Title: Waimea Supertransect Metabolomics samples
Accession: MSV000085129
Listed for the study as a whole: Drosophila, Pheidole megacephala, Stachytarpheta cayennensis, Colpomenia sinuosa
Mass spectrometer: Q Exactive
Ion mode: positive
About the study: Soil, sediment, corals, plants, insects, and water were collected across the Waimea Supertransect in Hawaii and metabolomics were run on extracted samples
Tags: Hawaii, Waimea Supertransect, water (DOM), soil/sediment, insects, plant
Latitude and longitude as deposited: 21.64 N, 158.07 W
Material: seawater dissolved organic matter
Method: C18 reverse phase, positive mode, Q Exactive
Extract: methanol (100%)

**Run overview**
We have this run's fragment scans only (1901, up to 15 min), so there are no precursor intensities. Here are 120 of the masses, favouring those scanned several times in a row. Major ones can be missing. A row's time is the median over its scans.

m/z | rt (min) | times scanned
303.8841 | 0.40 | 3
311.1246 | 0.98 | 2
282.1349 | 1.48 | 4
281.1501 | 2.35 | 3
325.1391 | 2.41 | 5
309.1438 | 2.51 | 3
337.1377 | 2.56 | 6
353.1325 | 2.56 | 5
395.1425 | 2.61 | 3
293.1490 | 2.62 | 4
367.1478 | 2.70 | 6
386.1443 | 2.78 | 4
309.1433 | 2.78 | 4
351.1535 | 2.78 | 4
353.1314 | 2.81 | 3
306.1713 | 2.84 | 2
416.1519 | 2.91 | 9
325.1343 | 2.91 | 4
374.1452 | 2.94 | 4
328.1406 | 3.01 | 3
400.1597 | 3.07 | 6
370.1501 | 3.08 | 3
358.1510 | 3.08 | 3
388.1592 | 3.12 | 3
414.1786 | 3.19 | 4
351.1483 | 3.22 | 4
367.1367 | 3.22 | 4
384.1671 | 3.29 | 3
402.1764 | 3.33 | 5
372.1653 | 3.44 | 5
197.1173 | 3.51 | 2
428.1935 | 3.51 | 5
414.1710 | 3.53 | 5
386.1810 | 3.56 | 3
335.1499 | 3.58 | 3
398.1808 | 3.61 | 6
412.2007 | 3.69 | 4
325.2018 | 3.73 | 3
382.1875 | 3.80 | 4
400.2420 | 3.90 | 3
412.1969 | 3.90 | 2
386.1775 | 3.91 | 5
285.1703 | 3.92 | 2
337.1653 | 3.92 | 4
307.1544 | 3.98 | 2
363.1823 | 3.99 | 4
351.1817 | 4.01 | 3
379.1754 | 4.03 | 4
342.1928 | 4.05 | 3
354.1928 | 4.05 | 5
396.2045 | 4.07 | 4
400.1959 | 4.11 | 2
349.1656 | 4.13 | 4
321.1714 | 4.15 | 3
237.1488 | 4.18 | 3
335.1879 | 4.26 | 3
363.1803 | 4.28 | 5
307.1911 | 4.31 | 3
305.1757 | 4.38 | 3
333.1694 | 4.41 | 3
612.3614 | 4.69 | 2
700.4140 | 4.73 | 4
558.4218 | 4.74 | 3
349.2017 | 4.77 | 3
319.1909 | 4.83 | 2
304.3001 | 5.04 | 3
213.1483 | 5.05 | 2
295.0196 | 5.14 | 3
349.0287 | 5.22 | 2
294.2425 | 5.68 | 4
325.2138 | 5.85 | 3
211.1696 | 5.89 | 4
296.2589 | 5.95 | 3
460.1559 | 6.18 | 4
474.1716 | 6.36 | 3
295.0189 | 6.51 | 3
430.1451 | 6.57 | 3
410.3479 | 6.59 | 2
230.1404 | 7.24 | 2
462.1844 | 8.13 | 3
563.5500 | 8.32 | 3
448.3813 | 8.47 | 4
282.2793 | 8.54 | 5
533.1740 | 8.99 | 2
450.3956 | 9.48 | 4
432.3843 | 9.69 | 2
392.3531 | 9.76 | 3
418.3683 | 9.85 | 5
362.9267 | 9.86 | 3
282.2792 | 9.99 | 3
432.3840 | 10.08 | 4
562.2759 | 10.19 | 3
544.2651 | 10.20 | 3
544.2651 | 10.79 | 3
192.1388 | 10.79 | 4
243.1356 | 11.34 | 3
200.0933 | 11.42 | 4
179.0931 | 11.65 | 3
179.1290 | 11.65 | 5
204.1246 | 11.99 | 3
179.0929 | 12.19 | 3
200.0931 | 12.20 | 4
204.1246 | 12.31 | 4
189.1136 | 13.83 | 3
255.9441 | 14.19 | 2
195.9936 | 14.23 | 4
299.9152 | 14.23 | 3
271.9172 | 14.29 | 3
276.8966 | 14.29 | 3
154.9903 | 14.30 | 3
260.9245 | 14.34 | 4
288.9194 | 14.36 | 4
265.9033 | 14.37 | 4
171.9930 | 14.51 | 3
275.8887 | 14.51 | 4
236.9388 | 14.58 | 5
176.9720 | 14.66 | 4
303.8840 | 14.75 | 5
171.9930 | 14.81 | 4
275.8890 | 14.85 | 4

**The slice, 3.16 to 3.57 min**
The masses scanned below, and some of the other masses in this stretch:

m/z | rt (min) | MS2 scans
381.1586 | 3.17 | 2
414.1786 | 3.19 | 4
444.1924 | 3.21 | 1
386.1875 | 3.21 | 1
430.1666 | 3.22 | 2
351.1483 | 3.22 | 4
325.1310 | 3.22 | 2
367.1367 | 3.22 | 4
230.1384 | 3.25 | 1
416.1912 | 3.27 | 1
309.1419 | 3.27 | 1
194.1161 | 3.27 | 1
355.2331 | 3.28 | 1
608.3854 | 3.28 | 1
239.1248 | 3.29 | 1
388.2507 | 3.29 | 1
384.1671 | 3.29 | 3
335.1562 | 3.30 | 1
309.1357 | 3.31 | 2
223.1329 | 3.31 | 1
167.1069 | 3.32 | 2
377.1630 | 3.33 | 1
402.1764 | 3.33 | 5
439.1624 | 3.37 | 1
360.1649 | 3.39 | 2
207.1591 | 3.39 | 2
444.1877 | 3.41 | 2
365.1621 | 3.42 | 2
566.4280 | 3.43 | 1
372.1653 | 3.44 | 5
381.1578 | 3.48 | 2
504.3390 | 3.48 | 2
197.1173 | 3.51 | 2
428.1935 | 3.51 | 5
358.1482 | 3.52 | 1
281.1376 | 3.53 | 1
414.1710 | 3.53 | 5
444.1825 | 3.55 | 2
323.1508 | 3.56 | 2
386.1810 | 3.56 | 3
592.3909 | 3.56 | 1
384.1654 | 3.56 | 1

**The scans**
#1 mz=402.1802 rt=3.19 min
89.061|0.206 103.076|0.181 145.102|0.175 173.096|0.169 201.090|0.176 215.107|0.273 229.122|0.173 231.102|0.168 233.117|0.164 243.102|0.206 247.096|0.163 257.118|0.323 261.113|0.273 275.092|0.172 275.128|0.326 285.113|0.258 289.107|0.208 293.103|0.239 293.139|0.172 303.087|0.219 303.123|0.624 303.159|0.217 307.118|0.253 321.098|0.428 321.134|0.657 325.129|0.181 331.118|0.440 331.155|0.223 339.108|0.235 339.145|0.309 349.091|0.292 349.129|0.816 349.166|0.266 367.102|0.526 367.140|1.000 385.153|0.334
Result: Likely metal adduct ion. Confidence 0.85.

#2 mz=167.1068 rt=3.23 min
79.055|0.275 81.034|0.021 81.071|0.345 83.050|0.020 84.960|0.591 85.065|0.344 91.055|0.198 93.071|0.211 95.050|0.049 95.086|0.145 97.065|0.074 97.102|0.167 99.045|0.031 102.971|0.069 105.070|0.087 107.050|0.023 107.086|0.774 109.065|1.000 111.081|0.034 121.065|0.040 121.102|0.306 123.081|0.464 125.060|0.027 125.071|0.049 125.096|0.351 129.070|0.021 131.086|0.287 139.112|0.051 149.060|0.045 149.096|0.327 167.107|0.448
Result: Ion formula C10H15O2+; adduct and structure open. Confidence 1.00.
Peaks:
- 79.055 C6H7+ (loss of C4H8O2)
- 81.071 C6H9+ (loss of C4H6O2)
- 85.065 C5H9O+ (loss of C5H6O)
- 91.055 C7H7+ (loss of C3H8O2)
- 93.071 C7H9+ (loss of C3H6O2)
- 95.050 C6H7O+ (loss of C4H8O)
- 95.086 C7H11+ (loss of C3H4O2)
- 97.065 C6H9O+ (loss of C4H6O)
- 97.102 C7H13+ (loss of C3H2O2)
- 105.070 C8H9+ (loss of C2H6O2)
- 107.086 C8H11+ (loss of C2H4O2)
- 109.065 C7H9O+ (loss of C3H6O)
- 121.065 C8H9O+ (loss of C2H6O)
- 121.102 C9H13+ (loss of CH2O2)
- 123.081 C8H11O+ (loss of C2H4O)
- 125.096 C8H13O+ (loss of C2H2O)
- 131.086 C10H11+ (loss of 2 H2O)
- 139.112 C9H15O+ (loss of CO)
- 149.096 C10H13O+ (loss of H2O)
- 167.107 C10H15O2+ precursor

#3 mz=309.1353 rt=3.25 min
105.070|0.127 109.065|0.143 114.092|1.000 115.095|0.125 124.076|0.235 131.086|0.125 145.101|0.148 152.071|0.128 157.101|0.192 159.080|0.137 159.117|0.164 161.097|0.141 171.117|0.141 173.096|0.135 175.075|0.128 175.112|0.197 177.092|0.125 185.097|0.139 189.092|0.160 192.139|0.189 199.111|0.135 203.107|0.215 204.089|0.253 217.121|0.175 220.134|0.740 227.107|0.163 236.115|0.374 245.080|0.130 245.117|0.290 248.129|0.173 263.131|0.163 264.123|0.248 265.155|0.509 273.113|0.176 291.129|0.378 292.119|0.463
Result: Neutral losses: CH2O2 to 263.131. By mass alone: 171.117 C13H15+, 159.117 C12H15+, 157.101 C12H13+, 145.101 C11H13+, 131.086 C10H11+, 124.076 C7H10NO+, 114.092 C6H12NO+, 105.070 C8H9+.

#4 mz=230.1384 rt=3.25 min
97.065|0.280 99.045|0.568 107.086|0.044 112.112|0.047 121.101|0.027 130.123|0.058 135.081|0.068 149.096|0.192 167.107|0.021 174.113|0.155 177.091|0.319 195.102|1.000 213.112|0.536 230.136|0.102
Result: Ion formula C11H20NO4+; adduct and structure open. Confidence 1.00. Class: Lactones.
Peaks:
- 97.065 C6H9O+
- 99.045 C5H7O2+
- 107.086 C8H11+
- 135.081 C9H11O+
- 149.096 C10H13O+
- 174.113 C8H16NO3+ (loss of C3H4O)
- 177.091 C11H13O2+ (loss of 2 H2O + NH3)
- 195.102 C11H15O3+ (loss of H2O + NH3)
- 213.112 C11H17O4+ (loss of NH3)

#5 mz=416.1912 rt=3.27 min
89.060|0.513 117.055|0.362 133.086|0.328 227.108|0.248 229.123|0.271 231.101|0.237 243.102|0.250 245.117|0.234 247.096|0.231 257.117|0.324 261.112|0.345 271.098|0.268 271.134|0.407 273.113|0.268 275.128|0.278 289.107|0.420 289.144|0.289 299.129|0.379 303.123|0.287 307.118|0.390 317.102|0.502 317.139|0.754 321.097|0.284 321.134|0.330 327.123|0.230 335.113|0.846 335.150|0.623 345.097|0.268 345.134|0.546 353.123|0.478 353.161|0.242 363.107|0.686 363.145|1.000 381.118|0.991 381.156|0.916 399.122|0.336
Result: C19H30NO9+; most likely C19H26O9 as [M+NH4]+. No structure assigned. Confidence 0.95.
Peaks:
- 89.060 C4H9O2+
- 117.055 C5H9O3+
- 133.086 C6H13O3+
- 227.108 C15H15O2+
- 257.117 C16H17O3+
- 271.098 C16H15O4+
- 271.134 C17H19O3+
- 273.113 C16H17O4+
- 275.128 C16H19O4+
- 289.107 C16H17O5+
- 289.144 C17H21O4+
- 299.129 C18H19O4+
- 303.123 C17H19O5+
- 307.118 C16H19O6+
- 317.102 C17H17O6+
- 317.139 C18H21O5+
- 321.097 C16H17O7+
- 321.134 C17H21O6+
- 327.123 C19H19O5+
- 335.113 C17H19O7+
- 335.150 C18H23O6+
- 345.134 C19H21O6+
- 353.123 C17H21O8+
- 353.161 C18H25O7+ (loss of CH5NO2)
- 363.145 C19H23O7+ (loss of 2 H2O + NH3)
- 381.156 C19H25O8+ (loss of H2O + NH3)

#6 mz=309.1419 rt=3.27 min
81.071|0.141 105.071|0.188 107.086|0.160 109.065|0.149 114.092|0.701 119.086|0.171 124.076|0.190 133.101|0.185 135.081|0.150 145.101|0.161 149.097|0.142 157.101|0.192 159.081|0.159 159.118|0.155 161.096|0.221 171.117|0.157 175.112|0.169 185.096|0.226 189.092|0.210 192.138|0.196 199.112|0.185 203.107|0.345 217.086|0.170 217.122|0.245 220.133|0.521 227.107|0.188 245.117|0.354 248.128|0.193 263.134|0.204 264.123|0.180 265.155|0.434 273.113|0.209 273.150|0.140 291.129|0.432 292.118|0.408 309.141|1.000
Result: Probably not a sample metabolite as such: calcium adduct ion, CaC10H27N3O3S+. Confidence 0.52.

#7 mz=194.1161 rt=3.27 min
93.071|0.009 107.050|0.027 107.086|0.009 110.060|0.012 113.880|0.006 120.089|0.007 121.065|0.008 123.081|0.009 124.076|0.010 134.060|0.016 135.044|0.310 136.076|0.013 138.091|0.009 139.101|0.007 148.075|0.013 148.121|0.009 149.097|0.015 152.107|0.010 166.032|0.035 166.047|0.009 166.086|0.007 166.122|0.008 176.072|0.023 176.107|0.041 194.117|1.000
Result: Best ion formula, uncertain: C9H17NNaO2+. This ion alone may not settle the call.

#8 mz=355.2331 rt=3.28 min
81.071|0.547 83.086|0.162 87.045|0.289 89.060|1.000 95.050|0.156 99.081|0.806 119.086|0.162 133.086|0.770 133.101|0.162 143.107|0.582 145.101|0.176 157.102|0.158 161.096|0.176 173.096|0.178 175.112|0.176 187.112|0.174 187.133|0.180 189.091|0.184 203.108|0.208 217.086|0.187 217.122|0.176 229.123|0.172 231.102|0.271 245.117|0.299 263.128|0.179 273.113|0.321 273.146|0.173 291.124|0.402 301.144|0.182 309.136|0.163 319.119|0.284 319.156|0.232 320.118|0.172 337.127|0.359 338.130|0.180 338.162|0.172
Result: C16H35O8+; most likely C16H34O8 as [M+H]+. No structure assigned. Confidence 0.94.
Peaks:
- 81.071 C6H9+
- 83.086 C6H11+
- 87.045 C4H7O2+
- 89.060 C4H9O2+
- 95.050 C6H7O+
- 99.081 C6H11O+
- 119.086 C9H11+
- 133.086 C6H13O3+
- 133.101 C10H13+
- 143.107 C8H15O2+
- 145.101 C11H13+
- 157.102 C12H13+
- 161.096 C11H13O+
- 173.096 C12H13O+
- 175.112 C12H15O+
- 187.112 C13H15O+
- 187.133 C10H19O3+
- 189.091 C12H13O2+

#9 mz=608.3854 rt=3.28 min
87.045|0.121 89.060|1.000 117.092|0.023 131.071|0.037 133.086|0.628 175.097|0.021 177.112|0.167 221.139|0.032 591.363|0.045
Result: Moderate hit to HO-PEG13-OH, OCCOCCOCCOCCOCCOCCOCCOCCOCCOCCOCCOCCOCCO; C26H54O14 as [M+NH4]+. The formula is firmer than the structure.
Peaks:
- 87.045 C4H7O2+
- 89.060 C4H9O2+
- 117.092 C6H13O2+
- 133.086 C6H13O3+
- 177.112 C8H17O4+
- 221.139 C10H21O5+

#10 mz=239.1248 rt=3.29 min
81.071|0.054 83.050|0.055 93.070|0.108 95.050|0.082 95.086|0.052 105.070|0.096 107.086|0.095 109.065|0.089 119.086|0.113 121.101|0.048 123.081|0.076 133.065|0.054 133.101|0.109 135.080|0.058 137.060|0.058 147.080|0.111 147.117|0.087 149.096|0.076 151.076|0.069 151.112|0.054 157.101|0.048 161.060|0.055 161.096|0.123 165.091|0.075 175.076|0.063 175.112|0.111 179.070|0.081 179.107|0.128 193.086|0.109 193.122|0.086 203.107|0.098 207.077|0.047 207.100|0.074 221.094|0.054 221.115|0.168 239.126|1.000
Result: Best ion formula, uncertain: C11H20NaO4+. The call may need more than this one scan. Confidence 0.53.
Peaks:
- 81.071 C6H9+
- 83.050 C5H7O+
- 93.070 C7H9+
- 95.050 C6H7O+
- 95.086 C7H11+
- 105.070 C8H9+
- 107.086 C8H11+
- 109.065 C7H9O+
- 119.086 C9H11+
- 121.101 C9H13+
- 123.081 C8H11O+
- 133.065 C9H9O+
- 133.101 C10H13+
- 135.080 C9H11O+
- 137.060 C8H9O2+
- 147.080 C10H11O+
- 147.117 C11H15+
- 149.096 C10H13O+
- 151.076 C9H11O2+
- 151.112 C10H15O+
- 161.096 C11H13O+
- 165.091 C10H13O2+
- 179.107 C11H15O2+
- 207.100 C10H16NaO3+ (loss of CH4O)
- 221.115 C11H18NaO3+ (loss of H2O)
- 239.126 C11H20NaO4+ precursor

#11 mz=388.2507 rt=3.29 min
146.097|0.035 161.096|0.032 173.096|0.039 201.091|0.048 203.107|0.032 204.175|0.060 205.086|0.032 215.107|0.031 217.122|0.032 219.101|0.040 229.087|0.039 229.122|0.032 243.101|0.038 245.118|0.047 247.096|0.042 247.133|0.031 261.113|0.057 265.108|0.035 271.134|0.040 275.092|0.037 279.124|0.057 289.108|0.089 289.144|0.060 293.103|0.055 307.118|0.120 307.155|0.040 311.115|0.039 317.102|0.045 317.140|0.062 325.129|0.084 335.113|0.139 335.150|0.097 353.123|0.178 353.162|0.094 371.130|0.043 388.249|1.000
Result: By mass alone: 146.097 C10H12N+.

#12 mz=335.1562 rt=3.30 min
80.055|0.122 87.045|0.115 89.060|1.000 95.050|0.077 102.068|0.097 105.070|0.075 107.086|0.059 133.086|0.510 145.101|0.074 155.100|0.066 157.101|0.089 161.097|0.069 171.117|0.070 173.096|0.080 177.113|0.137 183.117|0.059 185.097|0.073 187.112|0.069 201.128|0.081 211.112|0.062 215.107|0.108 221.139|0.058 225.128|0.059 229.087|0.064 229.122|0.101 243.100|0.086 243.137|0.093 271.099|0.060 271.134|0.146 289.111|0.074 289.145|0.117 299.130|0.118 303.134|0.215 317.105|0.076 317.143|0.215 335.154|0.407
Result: Candidate ion formulas, none certain: C12H23N4O7+, score 0.23. By mass alone: 171.117 C13H15+, 157.101 C12H13+, 145.101 C11H13+, 107.086 C8H11+, 105.070 C8H9+, 95.050 C6H7O+, 89.060 C4H9O2+, 87.045 C4H7O2+. Often a marker: 89.060 (polyethylene glycol unit); isomers are possible.

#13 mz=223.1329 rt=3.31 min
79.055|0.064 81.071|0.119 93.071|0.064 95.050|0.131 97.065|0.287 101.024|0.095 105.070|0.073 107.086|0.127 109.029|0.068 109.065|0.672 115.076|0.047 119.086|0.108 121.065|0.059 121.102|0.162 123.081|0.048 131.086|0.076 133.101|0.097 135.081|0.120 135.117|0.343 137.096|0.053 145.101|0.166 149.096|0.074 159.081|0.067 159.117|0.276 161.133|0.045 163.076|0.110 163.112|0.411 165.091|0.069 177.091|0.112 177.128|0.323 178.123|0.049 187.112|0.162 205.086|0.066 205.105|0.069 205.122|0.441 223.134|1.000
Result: Ion formula C13H19O3+; adduct and structure open. Confidence 1.00.
Peaks:
- 79.055 C6H7+
- 81.071 C6H9+
- 93.071 C7H9+
- 95.050 C6H7O+
- 97.065 C6H9O+
- 101.024 C4H5O3+
- 105.070 C8H9+
- 107.086 C8H11+
- 109.029 C6H5O2+
- 109.065 C7H9O+
- 115.076 C6H11O2+
- 119.086 C9H11+
- 121.065 C8H9O+
- 121.102 C9H13+
- 123.081 C8H11O+
- 131.086 C10H11+ (loss of C3H8O3)
- 133.101 C10H13+ (loss of C3H6O3)
- 135.081 C9H11O+ (loss of C4H8O2)
- 135.117 C10H15+ (loss of C3H4O3)
- 137.096 C9H13O+ (loss of C4H6O2)
- 145.101 C11H13+ (loss of C2H6O3)
- 149.096 C10H13O+ (loss of C3H6O2)
- 159.081 C11H11O+
- 159.117 C12H15+ (loss of CH2O2 + H2O)
- 161.133 C12H17+ (loss of CH2O3)
- 163.076 C10H11O2+ (loss of C3H8O)
- 163.112 C11H15O+ (loss of C2H4O2)
- 165.091 C10H13O2+ (loss of C3H6O)
- 177.091 C11H13O2+ (loss of C2H6O)
- 177.128 C12H17O+ (loss of CH2O2)
- 187.112 C13H15O+ (loss of 2 H2O)
- 223.134 C13H19O3+ precursor

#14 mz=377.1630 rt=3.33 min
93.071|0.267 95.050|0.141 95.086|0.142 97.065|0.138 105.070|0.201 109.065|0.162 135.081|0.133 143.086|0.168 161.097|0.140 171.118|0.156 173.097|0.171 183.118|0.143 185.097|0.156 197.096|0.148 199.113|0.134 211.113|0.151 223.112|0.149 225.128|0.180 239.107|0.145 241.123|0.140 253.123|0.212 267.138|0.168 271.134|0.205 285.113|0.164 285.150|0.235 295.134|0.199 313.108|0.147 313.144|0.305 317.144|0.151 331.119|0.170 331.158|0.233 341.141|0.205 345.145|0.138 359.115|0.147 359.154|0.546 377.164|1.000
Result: Candidate ion formulas, none certain: C20H26ClN2O3+, score 0.48; C19H26N2O4P+, score 0.12. Neutral losses: H2O to 359.154, CH2O2 to 331.158, C2H4O2 to 317.144. By mass alone: 171.118 C13H15+, 143.086 C11H11+, 109.065 C7H9O+, 105.070 C8H9+, 97.065 C6H9O+, 95.086 C7H11+, 95.050 C6H7O+, 93.071 C7H9+.

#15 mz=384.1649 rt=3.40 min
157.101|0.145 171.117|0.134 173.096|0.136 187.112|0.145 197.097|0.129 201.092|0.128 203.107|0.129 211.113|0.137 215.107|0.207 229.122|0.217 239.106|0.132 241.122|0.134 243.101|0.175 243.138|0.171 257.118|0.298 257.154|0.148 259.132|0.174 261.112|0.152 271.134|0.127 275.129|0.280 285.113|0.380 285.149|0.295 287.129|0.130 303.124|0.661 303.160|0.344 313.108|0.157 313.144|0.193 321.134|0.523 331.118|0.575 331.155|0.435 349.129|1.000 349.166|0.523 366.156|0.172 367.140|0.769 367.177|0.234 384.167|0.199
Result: C18H26NO8+; most likely C18H22O8 as [M+NH4]+. No structure assigned. Confidence 0.96.
Peaks:
- 157.101 C12H13+
- 171.117 C13H15+
- 187.112 C13H15O+
- 197.097 C14H13O+
- 201.092 C13H13O2+
- 203.107 C13H15O2+
- 211.113 C15H15O+
- 215.107 C14H15O2+
- 229.122 C15H17O2+
- 241.122 C16H17O2+
- 243.138 C16H19O2+
- 257.118 C16H17O3+
- 257.154 C17H21O2+
- 271.134 C17H19O3+
- 275.129 C16H19O4+
- 285.113 C17H17O4+
- 287.129 C17H19O4+
- 303.124 C17H19O5+
- 313.108 C18H17O5+
- 321.134 C17H21O6+ (loss of CH5NO2)
- 331.118 C18H19O6+ (loss of 2 H2O + NH3)
- 349.129 C18H21O7+ (loss of H2O + NH3)
- 366.156 C18H24NO7+ (loss of H2O)
- 367.140 C18H23O8+ (loss of NH3)
- 384.167 C18H26NO8+ precursor

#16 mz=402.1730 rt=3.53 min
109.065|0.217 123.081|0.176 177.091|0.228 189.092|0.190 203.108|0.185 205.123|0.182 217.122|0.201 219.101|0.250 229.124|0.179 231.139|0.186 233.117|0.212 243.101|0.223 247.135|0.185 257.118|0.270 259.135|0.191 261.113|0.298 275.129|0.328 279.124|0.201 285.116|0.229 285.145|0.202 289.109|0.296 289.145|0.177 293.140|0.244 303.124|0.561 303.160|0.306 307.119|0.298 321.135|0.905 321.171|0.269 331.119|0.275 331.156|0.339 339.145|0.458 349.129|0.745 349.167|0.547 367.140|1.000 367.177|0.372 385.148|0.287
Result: Probably not a sample metabolite as such: calcium adduct ion, CaC16H32N3O4S+. Confidence 0.64.

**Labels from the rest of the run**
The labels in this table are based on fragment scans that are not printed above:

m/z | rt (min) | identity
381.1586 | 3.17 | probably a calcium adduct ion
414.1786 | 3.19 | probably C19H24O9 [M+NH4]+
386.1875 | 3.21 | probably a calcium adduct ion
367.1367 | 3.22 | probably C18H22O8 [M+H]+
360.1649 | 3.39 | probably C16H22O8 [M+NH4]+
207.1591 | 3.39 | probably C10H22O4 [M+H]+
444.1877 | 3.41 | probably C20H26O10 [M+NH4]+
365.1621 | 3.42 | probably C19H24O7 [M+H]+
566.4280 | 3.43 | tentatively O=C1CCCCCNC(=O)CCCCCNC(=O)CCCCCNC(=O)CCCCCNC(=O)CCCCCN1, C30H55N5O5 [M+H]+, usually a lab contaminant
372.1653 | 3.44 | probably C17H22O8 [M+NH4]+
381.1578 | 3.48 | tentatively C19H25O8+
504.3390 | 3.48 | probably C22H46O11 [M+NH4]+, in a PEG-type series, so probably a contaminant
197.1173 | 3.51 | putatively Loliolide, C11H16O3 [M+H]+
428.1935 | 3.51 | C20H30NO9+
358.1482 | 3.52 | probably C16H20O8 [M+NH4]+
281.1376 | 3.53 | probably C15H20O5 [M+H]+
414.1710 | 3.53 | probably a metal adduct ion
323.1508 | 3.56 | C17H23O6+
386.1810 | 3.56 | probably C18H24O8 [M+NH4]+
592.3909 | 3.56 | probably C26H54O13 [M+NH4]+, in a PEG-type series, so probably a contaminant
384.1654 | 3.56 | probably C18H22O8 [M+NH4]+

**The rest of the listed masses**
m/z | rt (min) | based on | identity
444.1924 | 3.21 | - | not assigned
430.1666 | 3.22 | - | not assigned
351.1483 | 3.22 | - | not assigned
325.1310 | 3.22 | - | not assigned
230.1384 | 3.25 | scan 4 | C11H20NO4+
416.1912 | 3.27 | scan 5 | probably C19H26O9 [M+NH4]+
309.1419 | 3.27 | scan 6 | probably a calcium adduct ion
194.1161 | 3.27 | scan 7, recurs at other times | tentatively C9H17NNaO2+ (perhaps background, or a peak's tail)
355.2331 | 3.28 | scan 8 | probably C16H34O8 [M+H]+
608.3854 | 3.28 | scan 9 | tentatively HO-PEG13-OH or an isomer, C26H54O14 [M+NH4]+, usually a lab contaminant
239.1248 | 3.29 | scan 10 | tentatively C11H20NaO4+
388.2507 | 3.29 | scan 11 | not assigned
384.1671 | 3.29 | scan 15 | probably C18H22O8 [M+NH4]+
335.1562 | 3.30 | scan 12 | not assigned
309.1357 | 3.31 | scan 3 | not assigned
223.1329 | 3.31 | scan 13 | C13H19O3+
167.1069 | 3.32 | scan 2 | C10H15O2+
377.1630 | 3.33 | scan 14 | not assigned
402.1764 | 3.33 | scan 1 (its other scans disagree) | probably a metal adduct ion
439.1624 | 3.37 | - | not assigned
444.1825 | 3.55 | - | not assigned